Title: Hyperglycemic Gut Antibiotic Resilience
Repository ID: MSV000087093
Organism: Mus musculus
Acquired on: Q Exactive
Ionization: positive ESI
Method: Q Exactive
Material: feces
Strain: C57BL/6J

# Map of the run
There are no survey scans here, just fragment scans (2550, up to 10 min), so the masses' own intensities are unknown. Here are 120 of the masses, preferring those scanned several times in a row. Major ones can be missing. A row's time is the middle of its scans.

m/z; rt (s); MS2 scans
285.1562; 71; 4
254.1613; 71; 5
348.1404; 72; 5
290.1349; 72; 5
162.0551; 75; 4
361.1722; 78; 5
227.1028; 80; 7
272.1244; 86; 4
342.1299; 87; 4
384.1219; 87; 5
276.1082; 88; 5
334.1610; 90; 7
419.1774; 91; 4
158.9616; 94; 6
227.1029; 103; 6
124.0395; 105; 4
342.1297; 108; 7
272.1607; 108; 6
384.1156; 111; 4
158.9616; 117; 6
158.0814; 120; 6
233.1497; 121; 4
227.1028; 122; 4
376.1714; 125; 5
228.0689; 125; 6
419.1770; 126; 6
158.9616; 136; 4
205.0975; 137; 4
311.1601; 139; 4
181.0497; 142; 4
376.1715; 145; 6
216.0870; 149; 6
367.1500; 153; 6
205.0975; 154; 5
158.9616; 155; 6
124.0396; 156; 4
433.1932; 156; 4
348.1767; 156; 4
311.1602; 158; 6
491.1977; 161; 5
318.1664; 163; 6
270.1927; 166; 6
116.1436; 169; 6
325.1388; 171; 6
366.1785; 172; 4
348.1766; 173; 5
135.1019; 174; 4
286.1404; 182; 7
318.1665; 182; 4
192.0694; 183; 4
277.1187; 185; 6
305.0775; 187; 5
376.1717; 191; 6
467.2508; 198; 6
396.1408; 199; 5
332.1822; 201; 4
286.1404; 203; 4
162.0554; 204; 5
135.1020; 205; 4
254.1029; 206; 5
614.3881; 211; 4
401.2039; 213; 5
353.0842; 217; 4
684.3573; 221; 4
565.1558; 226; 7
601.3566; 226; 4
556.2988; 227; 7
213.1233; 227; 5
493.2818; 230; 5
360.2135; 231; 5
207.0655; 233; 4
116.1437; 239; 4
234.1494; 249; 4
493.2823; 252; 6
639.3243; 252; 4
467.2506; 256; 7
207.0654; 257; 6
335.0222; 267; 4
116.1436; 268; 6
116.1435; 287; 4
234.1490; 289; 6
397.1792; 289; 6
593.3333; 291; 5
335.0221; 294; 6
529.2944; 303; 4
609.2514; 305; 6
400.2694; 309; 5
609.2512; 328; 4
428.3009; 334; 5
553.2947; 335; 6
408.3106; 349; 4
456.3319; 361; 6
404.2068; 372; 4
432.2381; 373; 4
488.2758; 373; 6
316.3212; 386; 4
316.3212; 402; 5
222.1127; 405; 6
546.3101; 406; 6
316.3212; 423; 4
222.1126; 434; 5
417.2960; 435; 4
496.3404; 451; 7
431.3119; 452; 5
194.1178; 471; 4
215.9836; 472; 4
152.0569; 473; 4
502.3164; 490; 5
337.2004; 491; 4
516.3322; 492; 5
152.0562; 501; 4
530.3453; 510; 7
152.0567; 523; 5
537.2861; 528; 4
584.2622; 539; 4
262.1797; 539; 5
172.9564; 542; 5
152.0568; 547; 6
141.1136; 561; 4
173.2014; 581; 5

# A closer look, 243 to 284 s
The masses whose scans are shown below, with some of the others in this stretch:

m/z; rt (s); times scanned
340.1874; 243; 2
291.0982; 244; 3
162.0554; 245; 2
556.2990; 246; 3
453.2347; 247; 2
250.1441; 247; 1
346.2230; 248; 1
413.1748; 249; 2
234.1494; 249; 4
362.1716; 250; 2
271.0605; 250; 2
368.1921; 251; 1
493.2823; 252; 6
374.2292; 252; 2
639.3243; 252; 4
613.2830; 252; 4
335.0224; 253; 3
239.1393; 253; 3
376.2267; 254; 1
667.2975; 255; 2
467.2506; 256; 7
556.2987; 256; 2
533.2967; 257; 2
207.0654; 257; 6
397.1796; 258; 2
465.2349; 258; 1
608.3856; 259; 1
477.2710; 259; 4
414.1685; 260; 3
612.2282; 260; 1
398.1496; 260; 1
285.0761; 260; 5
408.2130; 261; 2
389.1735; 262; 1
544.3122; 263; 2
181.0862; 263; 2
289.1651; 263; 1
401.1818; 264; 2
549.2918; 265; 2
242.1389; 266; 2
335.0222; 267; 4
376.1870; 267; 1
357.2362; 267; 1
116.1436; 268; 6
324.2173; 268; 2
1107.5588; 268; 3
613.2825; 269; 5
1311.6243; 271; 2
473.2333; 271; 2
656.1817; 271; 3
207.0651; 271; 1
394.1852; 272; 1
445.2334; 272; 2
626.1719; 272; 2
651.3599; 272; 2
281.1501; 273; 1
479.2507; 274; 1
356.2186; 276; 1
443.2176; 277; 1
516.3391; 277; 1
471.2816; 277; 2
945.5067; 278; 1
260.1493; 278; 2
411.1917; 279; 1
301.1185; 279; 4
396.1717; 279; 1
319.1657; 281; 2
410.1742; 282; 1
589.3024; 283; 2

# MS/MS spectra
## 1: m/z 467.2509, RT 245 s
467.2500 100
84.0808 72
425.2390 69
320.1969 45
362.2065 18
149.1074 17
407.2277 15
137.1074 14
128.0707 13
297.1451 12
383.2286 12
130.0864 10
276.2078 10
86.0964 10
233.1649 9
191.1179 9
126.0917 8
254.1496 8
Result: Tentative composition C22H35N4O7+. A better scan would help confirm this.
Assigned peaks: m/z 84.0808 C5H10N+ | m/z 86.0964 C5H12N+ | m/z 126.0917 C7H12NO+ | m/z 128.0707 C6H10NO2+ | m/z 130.0864 C6H12NO2+ | m/z 137.1074 C8H13N2+ | m/z 149.1074 C9H13N2+ | m/z 191.1179 C11H15N2O+ | m/z 233.1649 C14H21N2O+ | m/z 254.1496 C12H20N3O3+ | m/z 276.2078 C16H26N3O+ (C6H9NO6 lost) | m/z 297.1451 C14H21N2O5+ (C8H14N2O2 lost) | m/z 320.1969 C17H26N3O3+ (C5H9NO4 lost) | m/z 362.2065 C19H28N3O4+ (C3H7NO3 lost) | m/z 383.2286 C18H31N4O5+ (C4H4O2 lost) | m/z 407.2277 C20H31N4O5+ (C2H4O2 lost) | m/z 425.2390 C20H33N4O6+ (C2H2O lost) | m/z 467.2500 C22H35N4O7+ (precursor)

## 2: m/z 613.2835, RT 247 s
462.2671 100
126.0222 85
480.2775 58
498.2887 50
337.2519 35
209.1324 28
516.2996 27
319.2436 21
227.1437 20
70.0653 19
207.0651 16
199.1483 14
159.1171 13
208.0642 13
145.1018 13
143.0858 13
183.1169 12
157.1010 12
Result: Composition C26H49N2O10S2+; not identified further. Class: Steroids and steroid derivatives.
Assigned peaks: m/z 70.0653 C4H8N+ | m/z 126.0222 C2H8NO3S+ | m/z 143.0858 C11H11+ | m/z 145.1018 C11H13+ | m/z 157.1010 C12H13+ | m/z 159.1171 C12H15+ | m/z 183.1169 C14H15+ | m/z 199.1483 C15H19+ | m/z 207.0651 C11H11O4+ | m/z 208.0642 C7H14NO4S+ | m/z 227.1437 C16H19O+ | m/z 516.2996 C26H46NO7S+ (H3NO3S lost)

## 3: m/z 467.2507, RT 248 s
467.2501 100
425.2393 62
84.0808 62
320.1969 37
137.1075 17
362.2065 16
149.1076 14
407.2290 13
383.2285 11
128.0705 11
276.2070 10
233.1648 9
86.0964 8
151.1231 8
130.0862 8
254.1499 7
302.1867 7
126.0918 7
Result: Tentative composition C22H35N4O7+. A better scan would help confirm this.
Assigned peaks: m/z 84.0808 C5H10N+ | m/z 86.0964 C5H12N+ | m/z 126.0918 C7H12NO+ | m/z 128.0705 C6H10NO2+ | m/z 130.0862 C6H12NO2+ | m/z 137.1075 C8H13N2+ | m/z 149.1076 C9H13N2+ | m/z 151.1231 C9H15N2+ | m/z 233.1648 C14H21N2O+ | m/z 254.1499 C12H20N3O3+ | m/z 276.2070 C16H26N3O+ (C6H9NO6 lost) | m/z 302.1867 C17H24N3O2+ (C5H11NO5 lost) | m/z 320.1969 C17H26N3O3+ (C5H9NO4 lost) | m/z 362.2065 C19H28N3O4+ (C3H7NO3 lost) | m/z 383.2285 C18H31N4O5+ (C4H4O2 lost) | m/z 407.2290 C20H31N4O5+ (C2H4O2 lost) | m/z 425.2393 C20H33N4O6+ (C2H2O lost) | m/z 467.2501 C22H35N4O7+ (precursor)

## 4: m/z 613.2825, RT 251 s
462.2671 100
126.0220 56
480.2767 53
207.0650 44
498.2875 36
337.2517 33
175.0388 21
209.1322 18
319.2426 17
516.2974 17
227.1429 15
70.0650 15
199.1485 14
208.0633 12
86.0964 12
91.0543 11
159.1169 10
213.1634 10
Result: Composition C26H49N2O10S2+; not identified further.
Assigned peaks: m/z 70.0650 C4H8N+ | m/z 86.0964 C5H12N+ | m/z 91.0543 C7H7+ | m/z 126.0220 C2H8NO3S+ | m/z 159.1169 C12H15+ | m/z 175.0388 C10H7O3+ | m/z 199.1485 C15H19+ | m/z 207.0650 C11H11O4+ | m/z 208.0633 C7H14NO4S+ | m/z 213.1634 C16H21+ | m/z 227.1429 C16H19O+ | m/z 516.2974 C26H46NO7S+ (H3NO3S lost)

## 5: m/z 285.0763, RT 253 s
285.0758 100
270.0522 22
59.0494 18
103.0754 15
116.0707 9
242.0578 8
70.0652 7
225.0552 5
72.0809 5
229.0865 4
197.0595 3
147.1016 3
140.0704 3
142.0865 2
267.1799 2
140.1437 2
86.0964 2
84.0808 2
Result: Losses from the precursor: C2H4O2 to 225.0552. Small ions: 147.1016 C7H15O3+, 142.0865 C7H12NO2+, 140.0704 C7H10NO2+, 116.0707 C5H10NO2+, 103.0754 C5H11O2+, 86.0964 C5H12N+, 84.0808 C5H10N+, 72.0809 C4H10N+, 70.0652 C4H8N+, 59.0494 C3H7O+. No formula scored well. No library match.

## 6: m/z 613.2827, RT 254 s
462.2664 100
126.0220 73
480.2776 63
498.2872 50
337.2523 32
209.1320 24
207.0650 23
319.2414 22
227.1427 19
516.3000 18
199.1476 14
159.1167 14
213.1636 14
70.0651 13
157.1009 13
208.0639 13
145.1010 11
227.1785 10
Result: [M+NH4]+ of C26H45NO10S2; a weak lead is 3-Sulfocholyltaurine, CC(CCC(=O)NCCS(=O)(=O)O)C1CCC2C3C(O)CC4CC(OS(=O)(=O)O)CCC4(C)C3CC(O)C12C or something close to it.
Ranked candidates for C26H45NO10S2 [M+NH4]+: 3-Sulfocholyltaurine, CC(CCC(=O)NCCS(=O)(=O)O)C1CCC2C3C(O)CC4CC(OS(=O)(=O)O)CCC4(C)C3CC(O)C12C, p=26% | CC(CCC(=O)NCCS(=O)(=O)O)C1CCC2C3C(OS(=O)(=O)O)CC4CC(O)CCC4(C)C3CC(O)C12C, p=16% | not listed, p=58%
Assigned peaks: m/z 70.0651 C4H8N+ | m/z 126.0220 C2H8NO3S+ | m/z 145.1010 C11H13+ | m/z 157.1009 C12H13+ | m/z 159.1167 C12H15+ | m/z 199.1476 C15H19+ | m/z 207.0650 C11H11O4+ | m/z 208.0639 C7H14NO4S+ | m/z 213.1636 C16H21+ | m/z 227.1427 C16H19O+ | m/z 227.1785 C17H23+ | m/z 516.3000 C26H46NO7S+ (H3NO3S lost)

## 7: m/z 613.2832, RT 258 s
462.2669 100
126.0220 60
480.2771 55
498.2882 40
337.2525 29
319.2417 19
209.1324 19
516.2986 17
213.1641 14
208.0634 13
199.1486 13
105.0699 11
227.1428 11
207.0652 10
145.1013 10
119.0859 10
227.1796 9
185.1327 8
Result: Composition C26H49N2O10S2+; not identified further. Class: Steroids and steroid derivatives.
Assigned peaks: m/z 105.0699 C8H9+ | m/z 119.0859 C9H11+ | m/z 126.0220 C2H8NO3S+ | m/z 145.1013 C11H13+ | m/z 185.1327 C14H17+ | m/z 199.1486 C15H19+ | m/z 207.0652 C11H11O4+ | m/z 208.0634 C7H14NO4S+ | m/z 213.1641 C16H21+ | m/z 227.1428 C16H19O+ | m/z 227.1796 C17H23+ | m/z 516.2986 C26H46NO7S+ (H3NO3S lost)

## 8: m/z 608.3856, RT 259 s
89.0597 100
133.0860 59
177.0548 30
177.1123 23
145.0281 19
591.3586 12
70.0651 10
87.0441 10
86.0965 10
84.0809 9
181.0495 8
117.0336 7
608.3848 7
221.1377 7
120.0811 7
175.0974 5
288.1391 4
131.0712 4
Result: [M+NH4]+ of C26H54O14, probably HO-PEG13-OH, OCCOCCOCCOCCOCCOCCOCCOCCOCCOCCOCCOCCOCCO.
Ranked candidates for C26H54O14 [M+NH4]+: HO-PEG13-OH, OCCOCCOCCOCCOCCOCCOCCOCCOCCOCCOCCOCCOCCO, p=82% | not listed, p=18%
Assigned peaks: m/z 87.0441 C4H7O2+ | m/z 89.0597 C4H9O2+ | m/z 117.0336 C8H5O+ | m/z 131.0712 C6H11O3+ | m/z 133.0860 C6H13O3+ | m/z 145.0281 C9H5O2+ | m/z 175.0974 C8H15O4+ | m/z 177.0548 C10H9O3+ | m/z 177.1123 C8H17O4+ | m/z 181.0495 C9H9O4+ | m/z 221.1377 C10H21O5+ | m/z 288.1391 C20H18NO+ | m/z 591.3586 C26H55O14+ (NH3 lost) | m/z 608.3848 C26H58NO14+ (precursor)

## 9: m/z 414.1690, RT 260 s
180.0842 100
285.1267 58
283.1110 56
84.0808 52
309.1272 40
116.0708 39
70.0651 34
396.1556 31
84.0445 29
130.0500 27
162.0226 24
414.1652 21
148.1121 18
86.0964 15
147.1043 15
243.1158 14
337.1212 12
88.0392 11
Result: Losses from the precursor: C5H7NO3 to 285.1267. Small ions: 148.1121 C10H14N+, 130.0500 C5H8NO3+, 116.0708 C5H10NO2+, 88.0392 C3H6NO2+, 86.0964 C5H12N+, 84.0808 C5H10N+, 84.0445 C4H6NO+, 70.0651 C4H8N+. Formula candidates: C18H28N3O6S+ 0.42. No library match.

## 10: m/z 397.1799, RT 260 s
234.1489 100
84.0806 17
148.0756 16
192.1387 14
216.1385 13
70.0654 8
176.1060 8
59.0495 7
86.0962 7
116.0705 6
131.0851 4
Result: Tentative composition C19H29N2O5S+.
Assigned peaks: m/z 59.0495 C3H7O+ | m/z 70.0654 C4H8N+ | m/z 84.0806 C5H10N+ | m/z 86.0962 C5H12N+ | m/z 116.0705 C5H10NO2+ | m/z 131.0851 C10H11+ | m/z 148.0756 C9H10NO+ | m/z 192.1387 C12H18NO+ | m/z 216.1385 C14H18NO+ (C5H11NO4S lost) | m/z 234.1489 C14H20NO2+ (C5H9NO3S lost)

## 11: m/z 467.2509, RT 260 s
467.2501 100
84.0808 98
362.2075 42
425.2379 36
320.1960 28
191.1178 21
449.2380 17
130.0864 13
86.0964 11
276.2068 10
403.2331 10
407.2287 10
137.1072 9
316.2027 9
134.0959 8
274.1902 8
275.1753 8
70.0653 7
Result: Tentative composition C22H35N4O7+. Class: Carboxylic acids and derivatives.
Assigned peaks: m/z 70.0653 C4H8N+ | m/z 84.0808 C5H10N+ | m/z 86.0964 C5H12N+ | m/z 130.0864 C6H12NO2+ | m/z 134.0959 C9H12N+ | m/z 137.1072 C8H13N2+ | m/z 191.1178 C11H15N2O+ | m/z 275.1753 C16H23N2O2+ (C6H12N2O5 lost) | m/z 276.2068 C16H26N3O+ (C6H9NO6 lost) | m/z 316.2027 C18H26N3O2+ (C4H9NO5 lost) | m/z 320.1960 C17H26N3O3+ (C5H9NO4 lost) | m/z 362.2075 C19H28N3O4+ (C3H7NO3 lost) | m/z 403.2331 C21H31N4O4+ (CH2O2 + H2O lost) | m/z 407.2287 C20H31N4O5+ (C2H4O2 lost) | m/z 425.2379 C20H33N4O6+ (C2H2O lost) | m/z 449.2380 C22H33N4O6+ (H2O lost) | m/z 467.2501 C22H35N4O7+ (precursor)

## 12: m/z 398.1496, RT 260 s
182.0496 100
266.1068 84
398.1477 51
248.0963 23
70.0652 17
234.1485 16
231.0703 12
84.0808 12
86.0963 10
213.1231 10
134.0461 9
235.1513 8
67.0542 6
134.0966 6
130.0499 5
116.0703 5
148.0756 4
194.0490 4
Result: Tentatively 2-Methylthioribosyl-trans-zeatin, CSc1nc(NCC=C(C)CO)c2ncn(C3OC(CO)C(O)C3O)c2n1 (C16H23N5O5S, [M+H]+).
Ranked candidates for C16H23N5O5S [M+H]+: 2-Methylthioribosyl-trans-zeatin, CSc1nc(NCC=C(C)CO)c2ncn(C3OC(CO)C(O)C3O)c2n1, p=64% | not listed, p=36%
Assigned peaks: m/z 67.0542 C5H7+ | m/z 70.0652 C4H8N+ | m/z 84.0808 C5H10N+ | m/z 86.0963 C5H12N+ | m/z 116.0703 C5H10NO2+ | m/z 130.0499 C5H8NO3+ | m/z 134.0461 C5H4N5+ | m/z 134.0966 C9H12N+ | m/z 148.0756 C9H10NO+ | m/z 182.0496 C6H8N5S+ | m/z 213.1231 C10H17N2O3+ (C6H7N3O2S lost) | m/z 231.0703 C11H11N4S+ (C5H13NO5 lost) | m/z 234.1485 C14H20NO2+ (C2H4N4O3S lost) | m/z 248.0963 C11H14N5S+ (C5H10O5 lost) | m/z 266.1068 C11H16N5OS+ (C5H8O4 lost) | m/z 398.1477 C16H24N5O5S+ (precursor)

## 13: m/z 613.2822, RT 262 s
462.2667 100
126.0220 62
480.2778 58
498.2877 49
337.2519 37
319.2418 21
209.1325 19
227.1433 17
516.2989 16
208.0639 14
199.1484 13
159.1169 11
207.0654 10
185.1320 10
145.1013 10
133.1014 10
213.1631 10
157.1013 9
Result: Composition C26H49N2O10S2+; not identified further. Class: Steroids and steroid derivatives.
Assigned peaks: m/z 126.0220 C2H8NO3S+ | m/z 133.1014 C10H13+ | m/z 145.1013 C11H13+ | m/z 157.1013 C12H13+ | m/z 159.1169 C12H15+ | m/z 185.1320 C14H17+ | m/z 199.1484 C15H19+ | m/z 207.0654 C11H11O4+ | m/z 208.0639 C7H14NO4S+ | m/z 213.1631 C16H21+ | m/z 227.1433 C16H19O+ | m/z 516.2989 C26H46NO7S+ (H3NO3S lost)

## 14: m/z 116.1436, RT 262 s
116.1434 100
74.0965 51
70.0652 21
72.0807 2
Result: Ion C7H18N+, likely [M+H]+ of C7H17N; structure open.
Ranked candidates for C7H17N [M+H]+: Butylisopropylamine, CCCCNC(C)C, p=17% | methanidyl(dipropyl)azanium, [CH2-][NH+](CCC)CCC, p=3% | not listed, p=80%
Assigned peaks: m/z 72.0807 C4H10N+ (C3H8 lost) | m/z 74.0965 C4H12N+ (C3H6 lost) | m/z 116.1434 C7H18N+ (precursor)

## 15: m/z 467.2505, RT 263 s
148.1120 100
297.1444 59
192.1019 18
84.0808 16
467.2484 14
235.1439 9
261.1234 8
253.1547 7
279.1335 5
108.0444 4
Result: Tentative composition C22H35N4O7+. Class: Carboxylic acids and derivatives.
Assigned peaks: m/z 84.0808 C5H10N+ | m/z 108.0444 C6H6NO+ | m/z 148.1120 C10H14N+ | m/z 192.1019 C11H14NO2+ | m/z 235.1439 C13H19N2O2+ | m/z 253.1547 C13H21N2O3+ | m/z 261.1234 C14H17N2O3+ | m/z 279.1335 C14H19N2O4+ (C8H16N2O3 lost) | m/z 297.1444 C14H21N2O5+ (C8H14N2O2 lost) | m/z 467.2484 C22H35N4O7+ (precursor)

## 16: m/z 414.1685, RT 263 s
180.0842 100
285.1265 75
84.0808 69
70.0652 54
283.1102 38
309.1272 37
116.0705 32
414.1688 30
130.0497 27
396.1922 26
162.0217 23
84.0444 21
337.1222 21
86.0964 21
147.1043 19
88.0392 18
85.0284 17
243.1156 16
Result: Losses from the precursor: C5H7NO3 to 285.1265. Small ions: 130.0497 C5H8NO3+, 116.0705 C5H10NO2+, 88.0392 C3H6NO2+, 86.0964 C5H12N+, 85.0284 C4H5O2+, 84.0808 C5H10N+, 84.0444 C4H6NO+, 70.0652 C4H8N+. No formula scored well. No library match.

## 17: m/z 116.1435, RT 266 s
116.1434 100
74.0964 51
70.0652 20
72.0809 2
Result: Ion C7H18N+, likely [M+H]+ of C7H17N; structure open.
Assigned peaks: m/z 72.0809 C4H10N+ (C3H8 lost) | m/z 74.0964 C4H12N+ (C3H6 lost) | m/z 116.1434 C7H18N+ (precursor)

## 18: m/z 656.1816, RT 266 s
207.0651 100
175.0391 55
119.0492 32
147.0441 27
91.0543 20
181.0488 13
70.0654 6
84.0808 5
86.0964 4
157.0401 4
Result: Ion C28H34NO17+, likely [M+NH4]+ of C28H30O17; structure open.
Assigned peaks: m/z 91.0543 C7H7+ | m/z 119.0492 C8H7O+ | m/z 147.0441 C9H7O2+ | m/z 175.0391 C10H7O3+ | m/z 181.0488 C9H9O4+ | m/z 207.0651 C11H11O4+

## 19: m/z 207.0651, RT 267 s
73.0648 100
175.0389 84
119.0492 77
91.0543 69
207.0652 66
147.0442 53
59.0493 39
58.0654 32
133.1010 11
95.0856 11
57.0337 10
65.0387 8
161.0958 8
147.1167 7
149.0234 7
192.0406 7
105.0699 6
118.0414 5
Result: Tentatively Sinapic acid, COc1cc(C=CC(=O)O)cc(OC)c1O (C11H12O5, [M+H-H2O]+).
Ranked candidates for C11H12O5 [M+H-H2O]+: Sinapic acid, COc1cc(C=CC(=O)O)cc(OC)c1O, p=58% | 3-(3,4-dihydroxy-5-methoxyphenyl)-2-methylprop-2-enoic acid, COc1cc(C=C(C)C(=O)O)cc(O)c1O, p=9% | 3-(3-hydroxy-4,5-dimethoxyphenyl)prop-2-enoic acid, COc1cc(C=CC(=O)O)cc(O)c1OC, p=3% | not listed, p=30%
Assigned peaks: m/z 57.0337 C3H5O+ (C8H6O3 lost) | m/z 59.0493 C3H7O+ (C8H4O3 lost) | m/z 65.0387 C5H5+ (C6H6O4 lost) | m/z 91.0543 C7H7+ (C4H4O4 lost) | m/z 105.0699 C8H9+ (C3H2O4 lost) | m/z 119.0492 C8H7O+ (C3H4O3 lost) | m/z 147.0442 C9H7O2+ (C2H4O2 lost) | m/z 149.0234 C8H5O3+ (C3H6O lost) | m/z 175.0389 C10H7O3+ (CH4O lost) | m/z 207.0652 C11H11O4+ (precursor)

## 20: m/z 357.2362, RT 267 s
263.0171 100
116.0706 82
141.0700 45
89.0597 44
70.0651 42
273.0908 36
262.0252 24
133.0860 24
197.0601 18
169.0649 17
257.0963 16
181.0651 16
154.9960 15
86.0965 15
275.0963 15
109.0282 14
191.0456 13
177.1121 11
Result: Small ions: 141.0700 C11H9+, 133.0860 C6H13O3+, 116.0706 C5H10NO2+, 109.0282 C6H5O2+, 89.0597 C4H9O2+, 86.0965 C5H12N+, 70.0651 C4H8N+. No formula scored well. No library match.

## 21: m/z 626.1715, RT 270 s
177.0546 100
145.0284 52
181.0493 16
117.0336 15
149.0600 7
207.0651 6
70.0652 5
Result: Ion C27H32NO16+, likely [M+NH4]+ of C27H28O16; structure open.
Assigned peaks: m/z 117.0336 C8H5O+ | m/z 145.0284 C9H5O2+ | m/z 149.0600 C9H9O2+ | m/z 177.0546 C10H9O3+ | m/z 181.0493 C9H9O4+ | m/z 207.0651 C11H11O4+

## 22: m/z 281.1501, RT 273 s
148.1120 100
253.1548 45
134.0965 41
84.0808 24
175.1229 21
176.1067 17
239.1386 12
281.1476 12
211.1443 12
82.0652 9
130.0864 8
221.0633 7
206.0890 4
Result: Ion C14H21N2O4+, likely [M+H]+ of C14H20N2O4; structure open.
Ranked candidates for C14H20N2O4 [M+H]+: CC(=O)NC(CCCCn1c(C)ccc1C=O)C(=O)O (in silico), p=17% | not listed, p=83%
Assigned peaks: m/z 82.0652 C5H8N+ (C9H13NO4 lost) | m/z 84.0808 C5H10N+ (C9H11NO4 lost) | m/z 130.0864 C6H12NO2+ (C8H9NO2 lost) | m/z 134.0965 C9H12N+ (C5H9NO4 lost) | m/z 148.1120 C10H14N+ (C4H7NO4 lost) | m/z 175.1229 C11H15N2+ (C3H6O4 lost) | m/z 176.1067 C11H14NO+ (C3H7NO3 lost) | m/z 211.1443 C11H19N2O2+ (C3H2O2 lost) | m/z 239.1386 C12H19N2O3+ (C2H2O lost) | m/z 253.1548 C13H21N2O3+ (CO lost) | m/z 281.1476 C14H21N2O4+ (precursor)

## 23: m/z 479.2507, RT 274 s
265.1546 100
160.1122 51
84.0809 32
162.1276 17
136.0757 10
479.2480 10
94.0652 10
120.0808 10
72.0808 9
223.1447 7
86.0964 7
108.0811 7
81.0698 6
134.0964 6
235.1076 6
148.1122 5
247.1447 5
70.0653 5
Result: Tentative composition C23H35N4O7+. The call may need more than this one scan.
Assigned peaks: m/z 70.0653 C4H8N+ | m/z 72.0808 C4H10N+ | m/z 81.0698 C6H9+ | m/z 84.0809 C5H10N+ | m/z 86.0964 C5H12N+ | m/z 94.0652 C6H8N+ | m/z 108.0811 C7H10N+ | m/z 120.0808 C8H10N+ | m/z 134.0964 C9H12N+ | m/z 136.0757 C8H10NO+ | m/z 148.1122 C10H14N+ | m/z 160.1122 C11H14N+ | m/z 162.1276 C11H16N+ | m/z 223.1447 C12H19N2O2+ | m/z 235.1076 C12H15N2O3+ | m/z 247.1447 C14H19N2O2+ | m/z 265.1546 C14H21N2O3+ | m/z 479.2480 C23H35N4O7+ (precursor)

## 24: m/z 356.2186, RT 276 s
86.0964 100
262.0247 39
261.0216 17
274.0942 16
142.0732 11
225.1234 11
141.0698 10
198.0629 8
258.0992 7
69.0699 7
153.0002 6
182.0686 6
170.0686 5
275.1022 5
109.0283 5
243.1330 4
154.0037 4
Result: Small ions: 141.0698 C11H9+, 86.0964 C5H12N+, 69.0699 C5H9+. No formula scored well. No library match.

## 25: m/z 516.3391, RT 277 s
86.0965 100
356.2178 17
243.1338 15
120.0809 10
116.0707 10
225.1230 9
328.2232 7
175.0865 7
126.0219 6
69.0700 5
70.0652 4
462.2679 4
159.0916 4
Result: Small ions: 120.0809 C8H10N+, 116.0707 C5H10NO2+, 86.0965 C5H12N+, 69.0700 C5H9+. No formula scored well. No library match.

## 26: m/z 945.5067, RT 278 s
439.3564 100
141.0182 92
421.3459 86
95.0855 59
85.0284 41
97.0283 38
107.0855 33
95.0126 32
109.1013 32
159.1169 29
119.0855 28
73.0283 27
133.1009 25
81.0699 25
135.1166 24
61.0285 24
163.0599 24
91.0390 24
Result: Small ions: 159.1169 C12H15+, 141.0182 C6H5O4+, 135.1166 C10H15+, 133.1009 C10H13+, 119.0855 C9H11+, 109.1013 C8H13+, 107.0855 C8H11+, 97.0283 C5H5O2+, 95.0855 C7H11+, 95.0126 C5H3O2+, 91.0390 C3H7O3+, 85.0284 C4H5O2+, 81.0699 C6H9+, 73.0283 C3H5O2+, 61.0285 C2H5O2+. No formula scored well. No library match.

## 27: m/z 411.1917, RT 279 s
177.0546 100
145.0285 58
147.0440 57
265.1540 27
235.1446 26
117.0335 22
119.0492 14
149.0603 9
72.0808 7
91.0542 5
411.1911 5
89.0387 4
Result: [M+H]+ of C23H26N2O5, probably COc1cc(C=CC(=O)NCCCCNC(=O)C=Cc2ccc(O)cc2)ccc1O.
Ranked candidates for C23H26N2O5 [M+H]+: COc1cc(C=CC(=O)NCCCCNC(=O)C=Cc2ccc(O)cc2)ccc1O, p=73% | Coumaroyl feruloylputrescine, COc1cc(C=CC(=O)N(CCCCN)C(=O)C=Cc2ccc(O)cc2)ccc1O, p=4% | not listed, p=23%
Assigned peaks: m/z 72.0808 C4H10N+ | m/z 89.0387 C7H5+ | m/z 91.0542 C7H7+ benzyl/tropylium | m/z 117.0335 C8H5O+ | m/z 119.0492 C8H7O+ | m/z 145.0285 C9H5O2+ | m/z 147.0440 C9H7O2+ coumaroyl acylium | m/z 149.0603 C9H9O2+ | m/z 177.0546 C10H9O3+ feruloyl acylium | m/z 235.1446 C13H19N2O2+ (C10H8O3 lost) | m/z 265.1540 C14H21N2O3+ (C9H6O2 lost) | m/z 411.1911 C23H27N2O5+ (precursor)

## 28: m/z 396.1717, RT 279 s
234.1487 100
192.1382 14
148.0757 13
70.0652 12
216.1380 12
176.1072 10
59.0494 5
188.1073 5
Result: Small ions: 70.0652 C4H8N+, 59.0494 C3H7O+. Formula candidates: C25H22N3O2+ 0.22; C24H27ClNO2+ 0.11. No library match.

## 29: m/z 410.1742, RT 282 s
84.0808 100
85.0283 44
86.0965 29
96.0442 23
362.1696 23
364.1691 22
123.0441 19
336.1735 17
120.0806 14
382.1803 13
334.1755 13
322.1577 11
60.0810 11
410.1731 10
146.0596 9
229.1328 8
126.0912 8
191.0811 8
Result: Losses from the precursor: CH2O2 to 364.1691, CH4S to 362.1696, C2H2O3 to 336.1735. Formula candidates: C19H28N3O5S+ 0.60. If right, neutral C19H27N3O5S, [M+H]+. Under C19H28N3O5S+: fragment formulas: 382.1803 C18H28N3O4S+, 364.1691 C18H26N3O3S+, 362.1696 C18H24N3O5+, 336.1735 C17H26N3O2S+, 334.1755 C17H24N3O4+, 322.1577 C16H24N3O2S+, 229.1328 C14H17N2O+, 191.0811 C10H11N2O2+, 146.0596 C9H8NO+, 126.0912 C7H12NO+, 123.0441 C7H7O2+, 120.0806 C8H10N+, 96.0442 C5H6NO+, 86.0965 C5H12N+, 85.0283 C4H5O2+, 84.0808 C5H10N+, 60.0810 C3H10N+. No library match.

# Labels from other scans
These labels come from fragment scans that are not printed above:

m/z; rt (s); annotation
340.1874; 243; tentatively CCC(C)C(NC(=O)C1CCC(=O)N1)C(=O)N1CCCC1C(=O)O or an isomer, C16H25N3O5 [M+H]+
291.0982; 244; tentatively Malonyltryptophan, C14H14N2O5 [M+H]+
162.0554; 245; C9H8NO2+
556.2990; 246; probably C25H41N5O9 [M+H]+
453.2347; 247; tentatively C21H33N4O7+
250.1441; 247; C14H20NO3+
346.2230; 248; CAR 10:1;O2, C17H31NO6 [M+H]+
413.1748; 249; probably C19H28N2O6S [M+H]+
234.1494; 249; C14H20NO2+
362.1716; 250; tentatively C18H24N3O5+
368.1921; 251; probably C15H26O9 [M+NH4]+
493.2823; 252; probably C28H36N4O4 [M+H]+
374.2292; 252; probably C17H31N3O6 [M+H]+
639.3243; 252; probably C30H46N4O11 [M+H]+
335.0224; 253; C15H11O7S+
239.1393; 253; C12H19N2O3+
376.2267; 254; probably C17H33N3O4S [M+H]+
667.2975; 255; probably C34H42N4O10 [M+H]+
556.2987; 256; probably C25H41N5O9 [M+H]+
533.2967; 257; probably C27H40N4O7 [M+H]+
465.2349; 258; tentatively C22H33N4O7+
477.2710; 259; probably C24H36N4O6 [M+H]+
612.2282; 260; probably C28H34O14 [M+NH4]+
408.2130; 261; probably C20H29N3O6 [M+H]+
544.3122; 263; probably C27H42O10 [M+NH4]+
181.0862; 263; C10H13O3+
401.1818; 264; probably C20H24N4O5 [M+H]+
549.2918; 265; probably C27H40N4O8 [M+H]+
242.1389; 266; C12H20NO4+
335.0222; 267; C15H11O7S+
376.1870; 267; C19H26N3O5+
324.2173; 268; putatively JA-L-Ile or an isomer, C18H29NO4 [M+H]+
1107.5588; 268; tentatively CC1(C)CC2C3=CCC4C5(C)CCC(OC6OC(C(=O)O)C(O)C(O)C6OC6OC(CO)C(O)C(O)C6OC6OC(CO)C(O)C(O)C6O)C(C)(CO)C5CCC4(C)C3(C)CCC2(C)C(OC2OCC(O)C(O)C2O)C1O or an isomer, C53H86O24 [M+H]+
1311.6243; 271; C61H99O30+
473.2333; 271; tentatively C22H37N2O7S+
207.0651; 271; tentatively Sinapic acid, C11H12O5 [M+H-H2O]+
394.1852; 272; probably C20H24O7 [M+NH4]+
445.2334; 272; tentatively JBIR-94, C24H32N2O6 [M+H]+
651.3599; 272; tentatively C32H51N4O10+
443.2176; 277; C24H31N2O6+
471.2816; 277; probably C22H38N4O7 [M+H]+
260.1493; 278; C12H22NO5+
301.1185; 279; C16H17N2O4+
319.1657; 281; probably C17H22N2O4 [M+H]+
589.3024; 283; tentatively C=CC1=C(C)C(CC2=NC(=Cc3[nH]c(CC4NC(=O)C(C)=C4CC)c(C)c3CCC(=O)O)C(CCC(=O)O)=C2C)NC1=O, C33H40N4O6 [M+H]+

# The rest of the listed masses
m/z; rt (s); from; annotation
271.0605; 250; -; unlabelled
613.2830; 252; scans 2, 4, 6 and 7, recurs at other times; tentatively 3-Sulfocholyltaurine or an isomer, C26H45NO10S2 [M+NH4]+ (perhaps background, or a peak's tail)
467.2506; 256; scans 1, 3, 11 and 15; tentatively C22H35N4O7+
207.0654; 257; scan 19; tentatively Sinapic acid, C11H12O5 [M+H-H2O]+
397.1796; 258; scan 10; tentatively C19H29N2O5S+
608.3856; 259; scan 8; likely HO-PEG13-OH, C26H54O14 [M+NH4]+, usually a lab contaminant
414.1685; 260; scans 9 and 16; unlabelled
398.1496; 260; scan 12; tentatively 2-Methylthioribosyl-trans-zeatin, C16H23N5O5S [M+H]+
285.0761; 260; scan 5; unlabelled
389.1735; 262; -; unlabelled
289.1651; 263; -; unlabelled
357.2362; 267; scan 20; unlabelled
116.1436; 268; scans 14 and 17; probably C7H17N [M+H]+
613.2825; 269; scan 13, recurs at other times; C26H49N2O10S2+ (perhaps background, or a peak's tail)
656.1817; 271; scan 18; probably C28H30O17 [M+NH4]+
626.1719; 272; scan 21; probably C27H28O16 [M+NH4]+
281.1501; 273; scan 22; probably C14H20N2O4 [M+H]+
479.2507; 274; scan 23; tentatively C23H35N4O7+
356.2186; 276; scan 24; unlabelled
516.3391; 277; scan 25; unlabelled
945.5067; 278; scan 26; unlabelled
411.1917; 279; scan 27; likely COc1cc(C=CC(=O)NCCCCNC(=O)C=Cc2ccc(O)cc2)ccc1O, C23H26N2O5 [M+H]+
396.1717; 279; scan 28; unlabelled
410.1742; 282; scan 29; unlabelled